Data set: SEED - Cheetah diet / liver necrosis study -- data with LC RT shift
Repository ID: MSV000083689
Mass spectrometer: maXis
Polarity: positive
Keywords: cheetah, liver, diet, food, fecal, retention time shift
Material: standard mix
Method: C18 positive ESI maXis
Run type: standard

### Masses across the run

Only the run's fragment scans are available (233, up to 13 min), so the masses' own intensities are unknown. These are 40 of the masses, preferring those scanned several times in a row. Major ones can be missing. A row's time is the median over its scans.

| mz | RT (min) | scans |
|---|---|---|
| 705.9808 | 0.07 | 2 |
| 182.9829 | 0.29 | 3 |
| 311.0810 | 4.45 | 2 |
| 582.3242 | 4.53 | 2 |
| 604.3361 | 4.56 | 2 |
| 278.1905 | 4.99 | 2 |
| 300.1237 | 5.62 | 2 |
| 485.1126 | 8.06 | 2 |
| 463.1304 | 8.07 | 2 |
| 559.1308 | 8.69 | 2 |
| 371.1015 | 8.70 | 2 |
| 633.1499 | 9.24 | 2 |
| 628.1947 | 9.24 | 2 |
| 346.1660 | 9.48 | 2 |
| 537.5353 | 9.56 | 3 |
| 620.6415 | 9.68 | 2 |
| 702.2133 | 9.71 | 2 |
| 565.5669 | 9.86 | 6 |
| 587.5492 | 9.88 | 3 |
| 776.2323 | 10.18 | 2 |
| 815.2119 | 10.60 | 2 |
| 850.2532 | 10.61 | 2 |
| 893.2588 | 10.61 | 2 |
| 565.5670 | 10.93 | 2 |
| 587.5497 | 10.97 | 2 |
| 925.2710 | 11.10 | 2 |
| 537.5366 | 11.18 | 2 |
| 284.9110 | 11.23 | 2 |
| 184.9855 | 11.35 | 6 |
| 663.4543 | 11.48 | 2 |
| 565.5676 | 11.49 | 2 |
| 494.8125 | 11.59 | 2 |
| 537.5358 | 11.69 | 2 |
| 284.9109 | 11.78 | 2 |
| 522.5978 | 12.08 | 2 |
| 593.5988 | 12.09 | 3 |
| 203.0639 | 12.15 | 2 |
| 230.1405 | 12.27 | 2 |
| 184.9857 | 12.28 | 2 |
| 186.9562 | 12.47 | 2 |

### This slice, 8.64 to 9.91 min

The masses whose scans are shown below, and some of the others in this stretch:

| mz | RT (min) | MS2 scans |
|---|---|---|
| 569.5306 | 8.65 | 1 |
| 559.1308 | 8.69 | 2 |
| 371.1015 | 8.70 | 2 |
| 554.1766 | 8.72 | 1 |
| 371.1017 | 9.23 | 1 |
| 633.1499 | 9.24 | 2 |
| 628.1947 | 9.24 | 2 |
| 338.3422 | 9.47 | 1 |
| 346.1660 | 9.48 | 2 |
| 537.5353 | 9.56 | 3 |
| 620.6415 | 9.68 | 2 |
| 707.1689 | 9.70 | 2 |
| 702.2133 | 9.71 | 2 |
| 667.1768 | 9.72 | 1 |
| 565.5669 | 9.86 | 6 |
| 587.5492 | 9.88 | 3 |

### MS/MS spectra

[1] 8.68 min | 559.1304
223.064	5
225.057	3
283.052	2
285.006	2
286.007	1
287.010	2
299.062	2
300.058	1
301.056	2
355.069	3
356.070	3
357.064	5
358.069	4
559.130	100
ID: Likely siloxane background ion. This scan alone may not settle the call.

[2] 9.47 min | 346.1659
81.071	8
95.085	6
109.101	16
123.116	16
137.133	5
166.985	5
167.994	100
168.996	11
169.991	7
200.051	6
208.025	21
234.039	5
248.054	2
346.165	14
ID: No confident formula. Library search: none.

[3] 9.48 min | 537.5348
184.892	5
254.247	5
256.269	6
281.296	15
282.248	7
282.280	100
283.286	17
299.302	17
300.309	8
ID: Tentatively N-[2-(hexadecanoylamino)ethyl]hexadecanamide, CCCCCCCCCCCCCCCC(=O)NCCNC(=O)CCCCCCCCCCCCCCC or a related isomer (C34H68N2O2, [M+H]+). Class: Fatty Acyls.
Peak assignments: 254.247: C16H32NO+ | 281.296: C18H37N2+ | 282.280: C18H36NO+

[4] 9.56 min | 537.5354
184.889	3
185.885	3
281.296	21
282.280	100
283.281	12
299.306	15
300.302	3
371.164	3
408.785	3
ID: Tentatively N-[2-(hexadecanoylamino)ethyl]hexadecanamide, CCCCCCCCCCCCCCCC(=O)NCCNC(=O)CCCCCCCCCCCCCCC or a related isomer (C34H68N2O2, [M+H]+). Class: Fatty Acyls.
Peak assignments: 281.296: C18H37N2+ | 282.280: C18H36NO+ | 299.306: C18H39N2O+

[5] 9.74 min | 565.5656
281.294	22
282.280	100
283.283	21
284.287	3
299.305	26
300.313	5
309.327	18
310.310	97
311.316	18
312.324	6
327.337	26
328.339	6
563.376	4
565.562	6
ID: Likely N-[2-(hexadecanoylamino)ethyl]octadecanamide, CCCCCCCCCCCCCCCCCC(=O)NCCNC(=O)CCCCCCCCCCCCCCC or a close isomer (C36H72N2O2, [M+H]+).
Peak assignments: 281.294: C18H37N2+ | 282.280: C18H36NO+ | 299.305: C18H39N2O+ | 309.327: C20H41N2+ | 310.310: C20H40NO+ | 327.337: C20H43N2O+ | 565.562: precursor

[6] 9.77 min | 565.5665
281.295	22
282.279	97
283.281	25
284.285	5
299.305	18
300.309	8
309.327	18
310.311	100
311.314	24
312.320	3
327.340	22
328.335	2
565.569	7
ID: Likely N-[2-(hexadecanoylamino)ethyl]octadecanamide, CCCCCCCCCCCCCCCCCC(=O)NCCNC(=O)CCCCCCCCCCCCCCC or a close isomer (C36H72N2O2, [M+H]+). Class: Fatty Acyls.
Peak assignments: 281.295: C18H37N2+ | 282.279: C18H36NO+ | 299.305: C18H39N2O+ | 309.327: C20H41N2+ | 310.311: C20H40NO+ | 565.569: precursor

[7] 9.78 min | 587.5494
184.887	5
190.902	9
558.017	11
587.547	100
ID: Appears at about the same time as scan 5, and the two masses fit one molecule, C36H72N2O2, as [M+H]+ there and [M+Na]+ here. The ion is then C36H72N2NaO2+.

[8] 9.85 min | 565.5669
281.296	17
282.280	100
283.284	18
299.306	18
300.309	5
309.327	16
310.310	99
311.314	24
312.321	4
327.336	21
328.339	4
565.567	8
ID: Likely N-[2-(hexadecanoylamino)ethyl]octadecanamide, CCCCCCCCCCCCCCCCCC(=O)NCCNC(=O)CCCCCCCCCCCCCCC or a close isomer (C36H72N2O2, [M+H]+). Class: Fatty Acyls.
Peak assignments: 281.296: C18H37N2+ | 282.280: C18H36NO+ | 299.306: C18H39N2O+ | 309.327: C20H41N2+ | 310.310: C20H40NO+ | 327.336: C20H43N2O+ | 565.567: precursor

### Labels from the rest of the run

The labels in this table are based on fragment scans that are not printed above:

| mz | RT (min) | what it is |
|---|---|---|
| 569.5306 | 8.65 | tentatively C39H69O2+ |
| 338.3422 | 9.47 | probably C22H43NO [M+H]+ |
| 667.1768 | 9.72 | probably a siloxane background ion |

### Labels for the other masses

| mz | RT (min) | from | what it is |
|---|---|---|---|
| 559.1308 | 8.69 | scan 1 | probably a siloxane background ion |
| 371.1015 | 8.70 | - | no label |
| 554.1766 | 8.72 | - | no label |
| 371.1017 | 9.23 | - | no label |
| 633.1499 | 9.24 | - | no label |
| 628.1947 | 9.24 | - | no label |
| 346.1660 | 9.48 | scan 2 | no label |
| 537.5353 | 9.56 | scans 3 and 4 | tentatively N-[2-(hexadecanoylamino)ethyl]hexadecanamide or an isomer, C34H68N2O2 [M+H]+, usually a lab contaminant |
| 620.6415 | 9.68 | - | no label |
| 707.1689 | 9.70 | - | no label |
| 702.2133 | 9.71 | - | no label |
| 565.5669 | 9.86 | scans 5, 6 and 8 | likely N-[2-(hexadecanoylamino)ethyl]octadecanamide or an isomer, C36H72N2O2 [M+H]+, usually a lab contaminant |
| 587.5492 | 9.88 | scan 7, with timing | probably [M+Na]+ of the molecule that gives 565.5669 (likely N-[2-(hexadecanoylamino)ethyl]octadecanamide or an isomer), usually a lab contaminant |

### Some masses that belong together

- At 9.86 min, 2 masses probably come from one molecule, likely N-[2-(hexadecanoylamino)ethyl]octadecanamide or an isomer (C36H72N2O2), usually a lab contaminant: 565.5669 [M+H]+ and 587.5492 [M+Na]+.